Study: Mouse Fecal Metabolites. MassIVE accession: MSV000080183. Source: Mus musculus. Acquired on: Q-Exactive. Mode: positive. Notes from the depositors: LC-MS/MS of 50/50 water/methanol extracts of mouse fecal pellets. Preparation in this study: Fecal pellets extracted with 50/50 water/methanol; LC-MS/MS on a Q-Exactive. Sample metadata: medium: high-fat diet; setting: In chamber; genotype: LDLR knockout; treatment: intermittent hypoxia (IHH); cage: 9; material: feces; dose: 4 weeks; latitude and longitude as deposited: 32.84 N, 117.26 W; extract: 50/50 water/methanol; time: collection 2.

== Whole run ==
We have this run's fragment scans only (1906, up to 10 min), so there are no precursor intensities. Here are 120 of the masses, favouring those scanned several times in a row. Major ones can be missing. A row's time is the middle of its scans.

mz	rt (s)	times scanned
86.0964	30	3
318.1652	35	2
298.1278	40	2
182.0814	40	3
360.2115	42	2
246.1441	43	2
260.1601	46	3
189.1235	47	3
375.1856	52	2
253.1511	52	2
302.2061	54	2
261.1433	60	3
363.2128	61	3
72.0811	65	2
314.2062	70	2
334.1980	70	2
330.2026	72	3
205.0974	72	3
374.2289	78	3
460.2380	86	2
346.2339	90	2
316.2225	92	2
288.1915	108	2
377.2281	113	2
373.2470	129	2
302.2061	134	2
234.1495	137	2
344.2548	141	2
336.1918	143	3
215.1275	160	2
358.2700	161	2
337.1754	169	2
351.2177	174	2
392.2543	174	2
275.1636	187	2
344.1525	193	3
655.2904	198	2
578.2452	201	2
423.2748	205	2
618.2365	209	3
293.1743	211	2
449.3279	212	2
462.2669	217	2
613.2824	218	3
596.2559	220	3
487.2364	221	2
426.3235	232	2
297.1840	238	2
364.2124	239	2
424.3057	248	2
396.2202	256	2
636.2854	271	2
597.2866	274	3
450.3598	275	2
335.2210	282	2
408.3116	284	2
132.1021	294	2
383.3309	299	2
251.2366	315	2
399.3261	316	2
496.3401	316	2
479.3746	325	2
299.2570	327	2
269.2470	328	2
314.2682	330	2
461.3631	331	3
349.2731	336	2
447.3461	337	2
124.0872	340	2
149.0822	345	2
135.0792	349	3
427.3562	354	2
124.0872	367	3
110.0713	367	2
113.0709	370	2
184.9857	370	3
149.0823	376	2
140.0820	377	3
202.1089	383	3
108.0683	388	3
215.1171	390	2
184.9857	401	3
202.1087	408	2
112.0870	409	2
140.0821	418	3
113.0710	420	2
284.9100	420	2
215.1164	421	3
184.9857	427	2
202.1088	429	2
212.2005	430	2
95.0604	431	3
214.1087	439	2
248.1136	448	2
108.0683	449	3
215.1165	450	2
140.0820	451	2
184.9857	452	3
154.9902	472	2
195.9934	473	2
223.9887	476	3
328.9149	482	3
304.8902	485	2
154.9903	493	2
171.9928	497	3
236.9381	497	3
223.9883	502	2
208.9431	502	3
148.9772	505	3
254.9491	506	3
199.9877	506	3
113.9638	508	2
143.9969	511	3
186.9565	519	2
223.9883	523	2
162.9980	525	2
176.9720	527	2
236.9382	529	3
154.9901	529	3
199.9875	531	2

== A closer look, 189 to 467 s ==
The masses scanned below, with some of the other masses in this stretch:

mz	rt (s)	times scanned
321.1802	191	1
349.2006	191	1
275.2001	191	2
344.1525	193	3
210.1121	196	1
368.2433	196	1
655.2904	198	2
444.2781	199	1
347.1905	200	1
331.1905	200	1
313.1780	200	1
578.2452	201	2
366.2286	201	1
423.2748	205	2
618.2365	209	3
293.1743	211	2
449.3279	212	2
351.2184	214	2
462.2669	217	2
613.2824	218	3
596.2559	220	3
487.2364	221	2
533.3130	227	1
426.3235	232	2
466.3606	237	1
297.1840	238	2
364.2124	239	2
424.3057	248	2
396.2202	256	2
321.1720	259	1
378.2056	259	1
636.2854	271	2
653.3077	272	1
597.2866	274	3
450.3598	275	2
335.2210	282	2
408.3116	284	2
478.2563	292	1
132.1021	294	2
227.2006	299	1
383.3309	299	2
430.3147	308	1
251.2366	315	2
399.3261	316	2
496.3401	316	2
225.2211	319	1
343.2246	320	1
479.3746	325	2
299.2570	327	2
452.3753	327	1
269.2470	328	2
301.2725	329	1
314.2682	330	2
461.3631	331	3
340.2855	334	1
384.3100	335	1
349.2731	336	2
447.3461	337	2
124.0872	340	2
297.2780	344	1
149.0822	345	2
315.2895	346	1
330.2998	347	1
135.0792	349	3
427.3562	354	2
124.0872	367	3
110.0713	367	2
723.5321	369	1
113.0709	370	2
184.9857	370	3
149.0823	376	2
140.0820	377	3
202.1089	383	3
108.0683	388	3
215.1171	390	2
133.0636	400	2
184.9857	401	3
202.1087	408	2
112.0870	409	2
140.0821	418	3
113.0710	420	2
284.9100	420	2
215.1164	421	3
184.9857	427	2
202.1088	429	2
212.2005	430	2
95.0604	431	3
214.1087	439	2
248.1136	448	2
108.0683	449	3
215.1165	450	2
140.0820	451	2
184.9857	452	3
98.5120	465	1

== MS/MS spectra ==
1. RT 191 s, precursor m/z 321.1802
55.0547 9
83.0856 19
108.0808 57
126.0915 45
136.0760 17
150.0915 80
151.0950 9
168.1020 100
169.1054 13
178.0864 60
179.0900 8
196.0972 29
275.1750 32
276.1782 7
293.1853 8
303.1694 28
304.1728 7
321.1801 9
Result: Composition C17H25N2O4+; not identified further.
Assigned peaks: 321.1801: precursor; 303.1694: C17H23N2O3+ (H2O lost); 293.1853: C16H25N2O3+ (CO lost); 275.1750: C16H23N2O2+ (CH2O2 lost); 196.0972: C10H14NO3+; 178.0864: C10H12NO2+; 168.1020: C9H14NO2+; 150.0915: C9H12NO+; 136.0760: C8H10NO+; 126.0915: C7H12NO+; 108.0808: C7H10N+; 83.0856: C6H11+; 55.0547: C4H7+

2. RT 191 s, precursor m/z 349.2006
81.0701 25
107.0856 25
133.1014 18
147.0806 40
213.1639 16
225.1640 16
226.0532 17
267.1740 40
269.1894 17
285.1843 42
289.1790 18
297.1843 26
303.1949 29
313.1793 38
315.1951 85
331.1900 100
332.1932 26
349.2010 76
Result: Composition C20H29O5+; not identified further.
Assigned peaks: 349.2010: precursor; 331.1900: C20H27O4+ (H2O lost); 313.1793: C20H25O3+ (2 H2O lost); 303.1949: C19H27O3+ (CH2O2 lost); 289.1790: C18H25O3+ (C2H4O2 lost); 285.1843: C19H25O2+ (CH2O2 + H2O lost); 269.1894: C19H25O+ (CH4O4 lost); 267.1740: C19H23O+; 225.1640: C17H21+; 213.1639: C16H21+; 147.0806: C10H11O+; 133.1014: C10H13+; 107.0856: C8H11+; 81.0701: C6H9+

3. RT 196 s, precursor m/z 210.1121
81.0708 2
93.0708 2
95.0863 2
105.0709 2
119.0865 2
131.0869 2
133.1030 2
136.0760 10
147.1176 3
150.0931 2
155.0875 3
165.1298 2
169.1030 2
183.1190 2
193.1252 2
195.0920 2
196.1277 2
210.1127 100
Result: Composition C11H16NO3+; not identified further.

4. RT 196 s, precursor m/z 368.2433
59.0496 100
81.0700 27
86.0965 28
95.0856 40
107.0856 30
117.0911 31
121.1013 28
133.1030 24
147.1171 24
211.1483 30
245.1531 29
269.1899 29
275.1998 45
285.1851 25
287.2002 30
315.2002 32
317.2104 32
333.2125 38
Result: Composition C20H34NO5+; not identified further.
Assigned peaks: 287.2002: C19H27O2+; 285.1851: C19H25O2+; 275.1998: C18H27O2+ (C2H7NO3 lost); 269.1899: C19H25O+; 147.1171: C11H15+; 121.1013: C9H13+; 117.0911: C6H13O2+; 107.0856: C8H11+; 95.0856: C7H11+; 81.0700: C6H9+; 59.0496: C3H7O+

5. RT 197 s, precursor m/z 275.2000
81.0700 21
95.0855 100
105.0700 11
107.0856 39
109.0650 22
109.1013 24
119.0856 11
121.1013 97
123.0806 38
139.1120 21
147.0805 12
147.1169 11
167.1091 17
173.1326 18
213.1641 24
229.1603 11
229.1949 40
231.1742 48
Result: Composition C18H27O2+; not identified further.
Assigned peaks: 231.1742: C16H23O+ (C2H4O lost); 229.1949: C17H25+ (CH2O2 lost); 213.1641: C16H21+ (C2H6O2 lost); 173.1326: C13H17+; 147.1169: C11H15+; 147.0805: C10H11O+; 139.1120: C9H15O+; 123.0806: C8H11O+; 121.1013: C9H13+; 119.0856: C9H11+; 109.1013: C8H13+; 109.0650: C7H9O+; 107.0856: C8H11+; 105.0700: C8H9+; 95.0855: C7H11+; 81.0700: C6H9+

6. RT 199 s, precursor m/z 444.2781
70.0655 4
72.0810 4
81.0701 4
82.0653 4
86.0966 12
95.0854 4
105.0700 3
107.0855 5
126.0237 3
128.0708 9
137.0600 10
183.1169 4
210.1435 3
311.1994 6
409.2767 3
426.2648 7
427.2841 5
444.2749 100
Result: Tentative formulas, best first: C23H42NO5S+ 0.51. Top candidate: [M+H]+ of C23H41NO5S. Assuming C23H42NO5S+: assigned ions: 311.1994 C21H27O2+, 183.1169 C14H15+, 137.0600 C8H9O2+, 128.0708 C6H10NO2+, 107.0855 C8H11+, 105.0700 C8H9+, 95.0854 C7H11+, 86.0966 C5H12N+, 82.0653 C5H8N+, 81.0701 C6H9+, 72.0810 C4H10N+, 70.0655 C4H8N+.

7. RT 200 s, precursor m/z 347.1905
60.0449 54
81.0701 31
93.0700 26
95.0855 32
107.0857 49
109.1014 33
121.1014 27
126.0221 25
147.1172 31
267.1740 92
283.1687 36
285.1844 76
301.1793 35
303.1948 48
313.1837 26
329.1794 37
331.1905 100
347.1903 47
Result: Losses from the precursor: H2O to 329.1794. Low-mass fragments fit 147.1172 C11H15+, 121.1014 C9H13+, 109.1014 C8H13+, 107.0857 C8H11+, 95.0855 C7H11+, 93.0700 C7H9+, 81.0701 C6H9+, 60.0449 C2H6NO+.

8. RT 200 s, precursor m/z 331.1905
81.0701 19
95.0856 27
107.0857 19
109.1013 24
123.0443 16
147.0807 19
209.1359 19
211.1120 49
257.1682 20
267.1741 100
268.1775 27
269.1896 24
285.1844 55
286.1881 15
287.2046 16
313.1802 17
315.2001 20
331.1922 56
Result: Composition C20H27O4+; not identified further.
Assigned peaks: 331.1922: precursor; 313.1802: C20H25O3+ (H2O lost); 285.1844: C19H25O2+ (CH2O2 lost); 269.1896: C19H25O+ (CH2O3 lost); 267.1741: C19H23O+ (CH2O2 + H2O lost); 211.1120: C15H15O+; 147.0807: C10H11O+; 123.0443: C7H7O2+; 109.1013: C8H13+; 107.0857: C8H11+; 95.0856: C7H11+; 81.0701: C6H9+

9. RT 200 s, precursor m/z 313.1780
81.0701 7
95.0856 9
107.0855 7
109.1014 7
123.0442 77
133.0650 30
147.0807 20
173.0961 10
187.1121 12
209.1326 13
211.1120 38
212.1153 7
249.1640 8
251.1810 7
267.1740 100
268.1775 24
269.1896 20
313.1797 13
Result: Composition C20H25O3+; not identified further.
Assigned peaks: 313.1797: precursor; 269.1896: C19H25O+ (CO2 lost); 267.1740: C19H23O+ (CH2O2 lost); 249.1640: C19H21+ (CH2O2 + H2O lost); 211.1120: C15H15O+; 209.1326: C16H17+; 187.1121: C13H15O+; 173.0961: C12H13O+; 147.0807: C10H11O+; 133.0650: C9H9O+; 123.0442: C7H7O2+; 109.1014: C8H13+; 107.0855: C8H11+; 95.0856: C7H11+; 81.0701: C6H9+

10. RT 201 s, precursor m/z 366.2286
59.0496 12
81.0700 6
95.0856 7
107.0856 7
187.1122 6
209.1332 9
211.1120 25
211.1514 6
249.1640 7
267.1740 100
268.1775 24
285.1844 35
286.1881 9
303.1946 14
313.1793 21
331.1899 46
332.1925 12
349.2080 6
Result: Ion C20H32NO5+, likely [M+NH4]+ of C20H28O5; structure open. Likely class: Prenol lipids.
Assigned peaks: 331.1899: C20H27O4+ (H2O + NH3 lost); 313.1793: C20H25O3+ (2 H2O + NH3 lost); 303.1946: C19H27O3+ (CH5NO2 lost); 285.1844: C19H25O2+; 267.1740: C19H23O+; 249.1640: C19H21+; 187.1122: C13H15O+; 107.0856: C8H11+; 95.0856: C7H11+; 81.0700: C6H9+; 59.0496: C3H7O+

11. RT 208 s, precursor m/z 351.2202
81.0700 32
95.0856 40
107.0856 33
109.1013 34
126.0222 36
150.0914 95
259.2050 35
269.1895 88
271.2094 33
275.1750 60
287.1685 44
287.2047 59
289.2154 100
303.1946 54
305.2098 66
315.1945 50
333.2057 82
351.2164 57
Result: Losses from the precursor: CH2O2 + H2O to 287.2047. Low-mass fragments fit 150.0914 C9H12NO+, 109.1013 C8H13+, 107.0856 C8H11+, 95.0856 C7H11+, 81.0700 C6H9+.

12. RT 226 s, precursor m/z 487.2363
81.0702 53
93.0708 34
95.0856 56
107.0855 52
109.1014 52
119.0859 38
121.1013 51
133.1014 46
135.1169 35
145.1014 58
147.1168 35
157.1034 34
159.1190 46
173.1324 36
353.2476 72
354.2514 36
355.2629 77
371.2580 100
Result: Low-mass fragments fit 173.1324 C13H17+, 147.1168 C11H15+, 145.1014 C11H13+, 135.1169 C10H15+, 133.1014 C10H13+, 121.1013 C9H13+, 119.0859 C9H11+, 109.1014 C8H13+, 107.0855 C8H11+, 95.0856 C7H11+, 81.0702 C6H9+.

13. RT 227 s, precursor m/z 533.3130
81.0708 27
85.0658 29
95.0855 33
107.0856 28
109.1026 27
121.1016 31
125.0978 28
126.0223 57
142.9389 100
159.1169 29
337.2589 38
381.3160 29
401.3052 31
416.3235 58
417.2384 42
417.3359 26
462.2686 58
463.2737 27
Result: Low-mass fragments fit 159.1169 C12H15+, 121.1016 C9H13+, 107.0856 C8H11+, 95.0855 C7H11+.

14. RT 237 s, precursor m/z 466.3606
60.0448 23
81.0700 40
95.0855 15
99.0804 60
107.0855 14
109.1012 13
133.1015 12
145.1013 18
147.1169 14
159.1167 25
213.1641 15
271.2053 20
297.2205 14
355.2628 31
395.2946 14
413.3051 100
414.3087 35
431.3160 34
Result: Low-mass fragments fit 159.1167 C12H15+, 147.1169 C11H15+, 145.1013 C11H13+, 133.1015 C10H13+, 109.1012 C8H13+, 107.0855 C8H11+, 95.0855 C7H11+, 81.0700 C6H9+, 60.0448 C2H6NO+.

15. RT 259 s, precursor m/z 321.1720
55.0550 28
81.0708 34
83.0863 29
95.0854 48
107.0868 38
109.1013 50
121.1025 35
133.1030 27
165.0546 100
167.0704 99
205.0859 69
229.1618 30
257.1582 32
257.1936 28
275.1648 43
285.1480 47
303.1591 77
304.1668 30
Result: Low-mass fragments fit 109.1013 C8H13+, 95.0854 C7H11+, 83.0863 C6H11+, 55.0550 C4H7+.

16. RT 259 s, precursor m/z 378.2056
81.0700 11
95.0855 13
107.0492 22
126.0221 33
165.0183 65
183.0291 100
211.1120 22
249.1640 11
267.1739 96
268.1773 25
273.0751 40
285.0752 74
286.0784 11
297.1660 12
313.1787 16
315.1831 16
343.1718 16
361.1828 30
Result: Losses from the precursor: C5H7NO3 to 249.1640. Low-mass fragments fit 107.0492 C7H7O+, 95.0855 C7H11+, 81.0700 C6H9+.

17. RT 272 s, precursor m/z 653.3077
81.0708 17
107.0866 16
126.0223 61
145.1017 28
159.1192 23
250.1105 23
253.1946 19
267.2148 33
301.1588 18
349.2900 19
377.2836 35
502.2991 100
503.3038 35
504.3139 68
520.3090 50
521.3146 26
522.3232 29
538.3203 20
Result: Low-mass fragments fit 145.1017 C11H13+, 81.0708 C6H9+.

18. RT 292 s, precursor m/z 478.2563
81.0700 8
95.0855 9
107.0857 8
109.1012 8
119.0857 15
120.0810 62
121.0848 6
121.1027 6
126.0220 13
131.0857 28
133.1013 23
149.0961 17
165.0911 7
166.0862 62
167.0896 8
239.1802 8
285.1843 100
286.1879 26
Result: Ion C29H36NO5+, likely [M+H]+ of C29H35NO5; structure open.
Assigned peaks: 285.1843: C19H25O2+; 239.1802: C18H23+; 166.0862: C9H12NO2+; 165.0911: C10H13O2+; 149.0961: C10H13O+; 133.1013: C10H13+; 131.0857: C10H11+; 120.0810: C8H10N+; 119.0857: C9H11+; 109.1012: C8H13+; 107.0857: C8H11+; 95.0855: C7H11+; 81.0700: C6H9+

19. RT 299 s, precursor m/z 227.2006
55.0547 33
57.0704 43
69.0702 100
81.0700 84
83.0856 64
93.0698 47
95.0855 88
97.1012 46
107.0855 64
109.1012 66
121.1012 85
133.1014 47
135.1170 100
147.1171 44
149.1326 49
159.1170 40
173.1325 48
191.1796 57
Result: Composition C14H27O2+; not identified further.
Assigned peaks: 191.1796: C14H23+ (2 H2O lost); 149.1326: C11H17+; 147.1171: C11H15+; 121.1012: C9H13+; 109.1012: C8H13+; 107.0855: C8H11+; 97.1012: C7H13+; 95.0855: C7H11+; 93.0698: C7H9+; 83.0856: C6H11+; 81.0700: C6H9+; 69.0702: C5H9+; 57.0704: C4H9+; 55.0547: C4H7+

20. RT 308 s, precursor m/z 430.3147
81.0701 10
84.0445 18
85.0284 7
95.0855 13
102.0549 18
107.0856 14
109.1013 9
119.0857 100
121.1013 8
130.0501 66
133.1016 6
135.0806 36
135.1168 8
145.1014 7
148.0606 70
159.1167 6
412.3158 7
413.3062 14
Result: Tentative composition C23H44NO6+.
Assigned peaks: 159.1167: C12H15+; 148.0606: C5H10NO4+; 145.1014: C11H13+; 135.1168: C10H15+; 135.0806: C9H11O+; 133.1016: C10H13+; 130.0501: C5H8NO3+; 121.1013: C9H13+; 119.0857: C9H11+; 109.1013: C8H13+; 107.0856: C8H11+; 102.0549: C4H8NO2+; 95.0855: C7H11+; 85.0284: C4H5O2+; 84.0445: C4H6NO+; 81.0701: C6H9+

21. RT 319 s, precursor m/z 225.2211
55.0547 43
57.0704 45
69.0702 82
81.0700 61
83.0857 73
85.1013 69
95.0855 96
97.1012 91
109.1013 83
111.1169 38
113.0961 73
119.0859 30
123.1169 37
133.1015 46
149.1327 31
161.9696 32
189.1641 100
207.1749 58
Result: Composition C15H29O+; not identified further.
Assigned peaks: 123.1169: C9H15+; 113.0961: C7H13O+; 111.1169: C8H15+; 109.1013: C8H13+; 97.1012: C7H13+; 95.0855: C7H11+; 85.1013: C6H13+; 83.0857: C6H11+; 81.0700: C6H9+; 69.0702: C5H9+; 57.0704: C4H9+; 55.0547: C4H7+

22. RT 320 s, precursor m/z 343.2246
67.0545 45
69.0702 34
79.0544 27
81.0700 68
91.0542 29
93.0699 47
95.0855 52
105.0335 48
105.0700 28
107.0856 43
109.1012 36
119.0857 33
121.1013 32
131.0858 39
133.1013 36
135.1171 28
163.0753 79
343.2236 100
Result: Formula only (level 4): C20H32O3, [M+Na]+.
Assigned peaks: 343.2236: precursor; 163.0753: C10H11O2+; 135.1171: C10H15+; 133.1013: C10H13+; 131.0858: C10H11+; 121.1013: C9H13+; 119.0857: C9H11+; 109.1012: C8H13+; 107.0856: C8H11+; 105.0700: C8H9+; 105.0335: C7H5O+; 95.0855: C7H11+; 93.0699: C7H9+; 91.0542: C7H7+; 81.0700: C6H9+; 79.0544: C6H7+; 69.0702: C5H9+; 67.0545: C5H7+

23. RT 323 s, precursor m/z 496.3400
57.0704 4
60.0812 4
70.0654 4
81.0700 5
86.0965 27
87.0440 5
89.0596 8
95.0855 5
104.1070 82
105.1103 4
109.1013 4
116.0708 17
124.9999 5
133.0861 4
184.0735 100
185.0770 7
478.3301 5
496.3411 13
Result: LPC 16:0, C24H50NO7P, [M+H]+; lysophosphatidylcholine by its class-specific fragments.
Assigned peaks: 496.3411: precursor; 478.3301: C24H49NO6P+ (H2O lost); 184.0735: C5H15NO4P+; 124.9999: C2H6O4P+; 116.0708: C5H10NO2+; 109.1013: C8H13+; 104.1070: C5H14NO+; 95.0855: C7H11+; 87.0440: C4H7O2+; 86.0965: C5H12N+; 81.0700: C6H9+; 60.0812: C3H10N+; 57.0704: C4H9+

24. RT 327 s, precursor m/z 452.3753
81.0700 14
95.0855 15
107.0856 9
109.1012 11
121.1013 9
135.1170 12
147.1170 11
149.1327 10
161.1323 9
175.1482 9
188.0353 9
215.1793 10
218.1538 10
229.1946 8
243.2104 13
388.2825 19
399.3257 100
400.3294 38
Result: Ion C27H50NO4+, likely [M+NH4]+ of C27H46O4; structure open. Likely class: Steroids and steroid derivatives.
Assigned peaks: 399.3257: C27H43O2+ (2 H2O + NH3 lost); 243.2104: C18H27+; 229.1946: C17H25+; 218.1538: C14H20NO+; 215.1793: C16H23+; 175.1482: C13H19+; 161.1323: C12H17+; 149.1327: C11H17+; 147.1170: C11H15+; 135.1170: C10H15+; 121.1013: C9H13+; 109.1012: C8H13+; 107.0856: C8H11+; 95.0855: C7H11+; 81.0700: C6H9+
Ranked candidates for C27H46O4 [M+NH4]+: 3beta,7beta-Dihydroxy-5beta-cholestan-26-oic acid, CC(CCCC(C)C1CCC2C3C(O)CC4CC(O)CCC4(C)C3CCC12C)C(=O)O (0.29); 3beta,12alpha-Dihydroxy-5beta-cholestan-26-oic acid, CC(CCCC(C)C1CCC2C3CCC4CC(O)CCC4(C)C3CC(O)C12C)C(=O)O (0.10); none of these (0.61)

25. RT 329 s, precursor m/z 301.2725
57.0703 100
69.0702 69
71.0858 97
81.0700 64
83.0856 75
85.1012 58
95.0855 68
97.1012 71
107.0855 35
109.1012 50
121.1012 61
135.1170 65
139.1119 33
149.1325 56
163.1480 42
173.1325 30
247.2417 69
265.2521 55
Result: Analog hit: 16-hydroxypalmitic acid | O=C(O)CCCCCCCCCCCCCCCO | [M+H]+ | delta +28.0313 | +C2H4. Ion C18H37O3+, neutral C18H36O3. Likely change: C2H4 more (chain two carbons longer, or two methyls). The formula is firmer than the structure.
Assigned peaks: 265.2521: C18H33O+ (2 H2O lost); 247.2417: C18H31+ (3 H2O lost); 163.1480: C12H19+; 149.1325: C11H17+; 139.1119: C9H15O+; 135.1170: C10H15+; 121.1012: C9H13+; 109.1012: C8H13+; 107.0855: C8H11+; 97.1012: C7H13+; 95.0855: C7H11+; 85.1012: C6H13+; 83.0856: C6H11+; 81.0700: C6H9+; 71.0858: C5H11+; 69.0702: C5H9+; 57.0703: C4H9+

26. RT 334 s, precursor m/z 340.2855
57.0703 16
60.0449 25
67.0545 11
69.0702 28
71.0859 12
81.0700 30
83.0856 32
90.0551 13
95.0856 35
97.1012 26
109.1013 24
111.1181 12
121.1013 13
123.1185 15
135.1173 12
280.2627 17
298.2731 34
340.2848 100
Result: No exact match. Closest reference: MG 16:1 ([M+H-H2O]+ 311.2581), shifted by +29.0265 (+CH3N). Ion formula C20H38NO3+. The link is tentative.
Assigned peaks: 340.2848: precursor; 135.1173: C10H15+; 121.1013: C9H13+; 109.1013: C8H13+; 97.1012: C7H13+; 95.0856: C7H11+; 83.0856: C6H11+; 81.0700: C6H9+; 71.0859: C5H11+; 69.0702: C5H9+; 67.0545: C5H7+; 57.0703: C4H9+

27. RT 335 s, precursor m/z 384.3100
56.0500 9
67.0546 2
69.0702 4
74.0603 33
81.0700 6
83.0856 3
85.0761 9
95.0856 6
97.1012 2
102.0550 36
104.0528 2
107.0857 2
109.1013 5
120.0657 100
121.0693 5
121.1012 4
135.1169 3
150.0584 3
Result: Lipid FA 18:1 amide of threonine (C22H41NO4, [M+H]+), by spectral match. The isomer FA 18:1 amide of homoserine fits about as well. Class: N-acyl amide.
Assigned peaks: 135.1169: C10H15+; 121.1012: C9H13+; 120.0657: C4H10NO3+; 109.1013: C8H13+; 107.0857: C8H11+; 102.0550: C4H8NO2+; 97.1012: C7H13+; 95.0856: C7H11+; 83.0856: C6H11+; 81.0700: C6H9+; 74.0603: C3H8NO+; 69.0702: C5H9+; 67.0546: C5H7+; 56.0500: C3H6N+

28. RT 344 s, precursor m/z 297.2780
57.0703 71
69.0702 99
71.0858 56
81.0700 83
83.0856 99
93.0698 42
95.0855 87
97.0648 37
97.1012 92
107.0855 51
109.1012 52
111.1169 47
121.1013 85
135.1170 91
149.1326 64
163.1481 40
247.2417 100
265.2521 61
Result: Composition C19H37O2+; not identified further. Likely class: Fatty Acyls.
Assigned peaks: 265.2521: C18H33O+ (CH4O lost); 247.2417: C18H31+; 163.1481: C12H19+; 149.1326: C11H17+; 135.1170: C10H15+; 121.1013: C9H13+; 111.1169: C8H15+; 109.1012: C8H13+; 107.0855: C8H11+; 97.1012: C7H13+; 97.0648: C6H9O+; 95.0855: C7H11+; 93.0698: C7H9+; 83.0856: C6H11+; 81.0700: C6H9+; 71.0858: C5H11+; 69.0702: C5H9+; 57.0703: C4H9+

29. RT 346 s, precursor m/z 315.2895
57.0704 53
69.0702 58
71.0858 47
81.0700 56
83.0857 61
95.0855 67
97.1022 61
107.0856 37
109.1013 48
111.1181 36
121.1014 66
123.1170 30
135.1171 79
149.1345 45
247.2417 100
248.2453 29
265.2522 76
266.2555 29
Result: Ion C19H39O3+, likely [M+H]+ of C19H38O3; structure open. Likely class: Fatty Acyls.
Assigned peaks: 265.2522: C18H33O+; 247.2417: C18H31+; 135.1171: C10H15+; 123.1170: C9H15+; 121.1014: C9H13+; 109.1013: C8H13+; 107.0856: C8H11+; 95.0855: C7H11+; 83.0857: C6H11+; 81.0700: C6H9+; 71.0858: C5H11+; 69.0702: C5H9+; 57.0704: C4H9+

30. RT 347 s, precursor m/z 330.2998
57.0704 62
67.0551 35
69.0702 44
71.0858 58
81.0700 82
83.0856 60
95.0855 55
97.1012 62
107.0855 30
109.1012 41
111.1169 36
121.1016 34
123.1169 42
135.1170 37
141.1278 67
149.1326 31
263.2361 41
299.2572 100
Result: Composition C19H40NO3+; not identified further.
Assigned peaks: 299.2572: C18H35O3+ (CH5N lost); 263.2361: C18H31O+; 149.1326: C11H17+; 141.1278: C9H17O+; 135.1170: C10H15+; 123.1169: C9H15+; 121.1016: C9H13+; 111.1169: C8H15+; 109.1012: C8H13+; 107.0855: C8H11+; 97.1012: C7H13+; 95.0855: C7H11+; 83.0856: C6H11+; 81.0700: C6H9+; 71.0858: C5H11+; 69.0702: C5H9+; 67.0551: C5H7+; 57.0704: C4H9+

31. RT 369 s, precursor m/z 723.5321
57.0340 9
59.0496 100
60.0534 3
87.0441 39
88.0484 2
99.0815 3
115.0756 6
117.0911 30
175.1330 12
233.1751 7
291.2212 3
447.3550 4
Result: Low-mass fragments fit 117.0911 C6H13O2+, 115.0756 C6H11O2+, 87.0441 C4H7O2+, 59.0496 C3H7O+, 57.0340 C3H5O+.

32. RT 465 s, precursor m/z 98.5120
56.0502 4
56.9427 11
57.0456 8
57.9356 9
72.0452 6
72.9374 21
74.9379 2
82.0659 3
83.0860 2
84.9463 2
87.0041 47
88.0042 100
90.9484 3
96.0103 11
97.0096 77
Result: Unassigned.

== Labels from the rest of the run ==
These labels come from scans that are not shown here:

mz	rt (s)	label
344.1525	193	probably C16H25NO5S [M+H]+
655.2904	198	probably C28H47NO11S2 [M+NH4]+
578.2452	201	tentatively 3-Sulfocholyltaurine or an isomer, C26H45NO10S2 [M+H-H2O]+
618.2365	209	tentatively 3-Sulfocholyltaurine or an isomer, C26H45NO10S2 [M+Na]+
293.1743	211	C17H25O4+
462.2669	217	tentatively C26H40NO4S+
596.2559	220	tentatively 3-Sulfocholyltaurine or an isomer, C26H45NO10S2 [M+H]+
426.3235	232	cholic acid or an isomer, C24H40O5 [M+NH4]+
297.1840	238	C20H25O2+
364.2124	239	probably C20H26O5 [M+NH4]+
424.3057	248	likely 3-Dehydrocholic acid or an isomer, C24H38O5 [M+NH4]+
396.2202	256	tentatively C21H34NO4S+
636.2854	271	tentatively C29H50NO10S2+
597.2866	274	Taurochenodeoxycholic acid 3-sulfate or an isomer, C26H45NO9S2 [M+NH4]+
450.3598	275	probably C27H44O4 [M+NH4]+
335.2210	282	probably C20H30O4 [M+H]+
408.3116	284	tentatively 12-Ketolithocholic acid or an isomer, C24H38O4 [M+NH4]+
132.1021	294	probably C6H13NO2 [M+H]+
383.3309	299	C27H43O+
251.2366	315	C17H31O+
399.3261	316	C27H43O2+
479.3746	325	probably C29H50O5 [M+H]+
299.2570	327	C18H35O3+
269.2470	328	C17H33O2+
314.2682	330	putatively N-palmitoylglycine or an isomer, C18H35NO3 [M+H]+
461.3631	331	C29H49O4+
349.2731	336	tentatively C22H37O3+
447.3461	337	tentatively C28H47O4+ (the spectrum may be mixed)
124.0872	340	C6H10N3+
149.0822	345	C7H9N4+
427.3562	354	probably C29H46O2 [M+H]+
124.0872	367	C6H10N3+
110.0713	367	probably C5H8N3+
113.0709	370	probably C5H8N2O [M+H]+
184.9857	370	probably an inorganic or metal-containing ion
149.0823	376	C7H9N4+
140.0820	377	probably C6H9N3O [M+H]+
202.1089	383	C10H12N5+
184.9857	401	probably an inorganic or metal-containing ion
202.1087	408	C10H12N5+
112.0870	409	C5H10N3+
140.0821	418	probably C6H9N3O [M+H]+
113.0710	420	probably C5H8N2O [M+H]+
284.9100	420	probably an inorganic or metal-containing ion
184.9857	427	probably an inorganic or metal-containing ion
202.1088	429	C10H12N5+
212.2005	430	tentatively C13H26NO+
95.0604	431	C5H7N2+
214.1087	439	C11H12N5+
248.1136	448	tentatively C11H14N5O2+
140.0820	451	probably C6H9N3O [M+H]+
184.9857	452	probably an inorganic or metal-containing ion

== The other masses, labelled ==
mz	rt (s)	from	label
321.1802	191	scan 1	C17H25N2O4+
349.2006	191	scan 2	C20H29O5+
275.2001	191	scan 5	C18H27O2+
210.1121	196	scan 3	probably C11H16NO3+
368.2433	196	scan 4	C20H34NO5+
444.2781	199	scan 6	unassigned
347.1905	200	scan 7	unassigned
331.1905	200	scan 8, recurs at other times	C20H27O4+ (perhaps background, or a peak's tail)
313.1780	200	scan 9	C20H25O3+
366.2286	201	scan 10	probably C20H28O5 [M+NH4]+
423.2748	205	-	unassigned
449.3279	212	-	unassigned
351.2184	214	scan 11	unassigned
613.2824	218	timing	probably [M+NH4]+ of the molecule that gives 596.2559 (tentatively 3-Sulfocholyltaurine or an isomer)
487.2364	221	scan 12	unassigned
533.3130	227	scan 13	unassigned
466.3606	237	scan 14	unassigned
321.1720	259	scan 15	unassigned
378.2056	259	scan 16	unassigned
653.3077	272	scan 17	unassigned
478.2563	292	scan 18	probably C29H35NO5 [M+H]+
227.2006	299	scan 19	C14H27O2+
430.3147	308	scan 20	tentatively C23H44NO6+
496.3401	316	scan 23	LPC 16:0, C24H50NO7P [M+H]+
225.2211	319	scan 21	C15H29O+
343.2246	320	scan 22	probably C20H32O3 [M+Na]+
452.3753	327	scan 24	probably C27H46O4 [M+NH4]+
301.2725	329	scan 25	probably C18H36O3 [M+H]+
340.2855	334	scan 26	C20H38NO3+
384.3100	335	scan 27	putatively FA 18:1 amide of threonine or an isomer, C22H41NO4 [M+H]+
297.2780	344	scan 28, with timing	probably [M+H-H2O]+ of the molecule that gives 315.2895 (C19H38O3)
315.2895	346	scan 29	probably C19H38O3 [M+H]+
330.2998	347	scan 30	C19H40NO3+
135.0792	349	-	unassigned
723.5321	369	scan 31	unassigned
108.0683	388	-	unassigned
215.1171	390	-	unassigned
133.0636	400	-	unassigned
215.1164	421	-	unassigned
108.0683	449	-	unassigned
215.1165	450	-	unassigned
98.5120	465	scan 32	unassigned

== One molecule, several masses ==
- At 220 s, 2 masses probably come from one molecule, tentatively 3-Sulfocholyltaurine or an isomer (C26H45NO10S2): 596.2559 [M+H]+ and 613.2824 [M+NH4]+.
- At 346 s, 2 masses probably come from one molecule, C19H38O3: 315.2895 [M+H]+ and 297.2780 [M+H-H2O]+.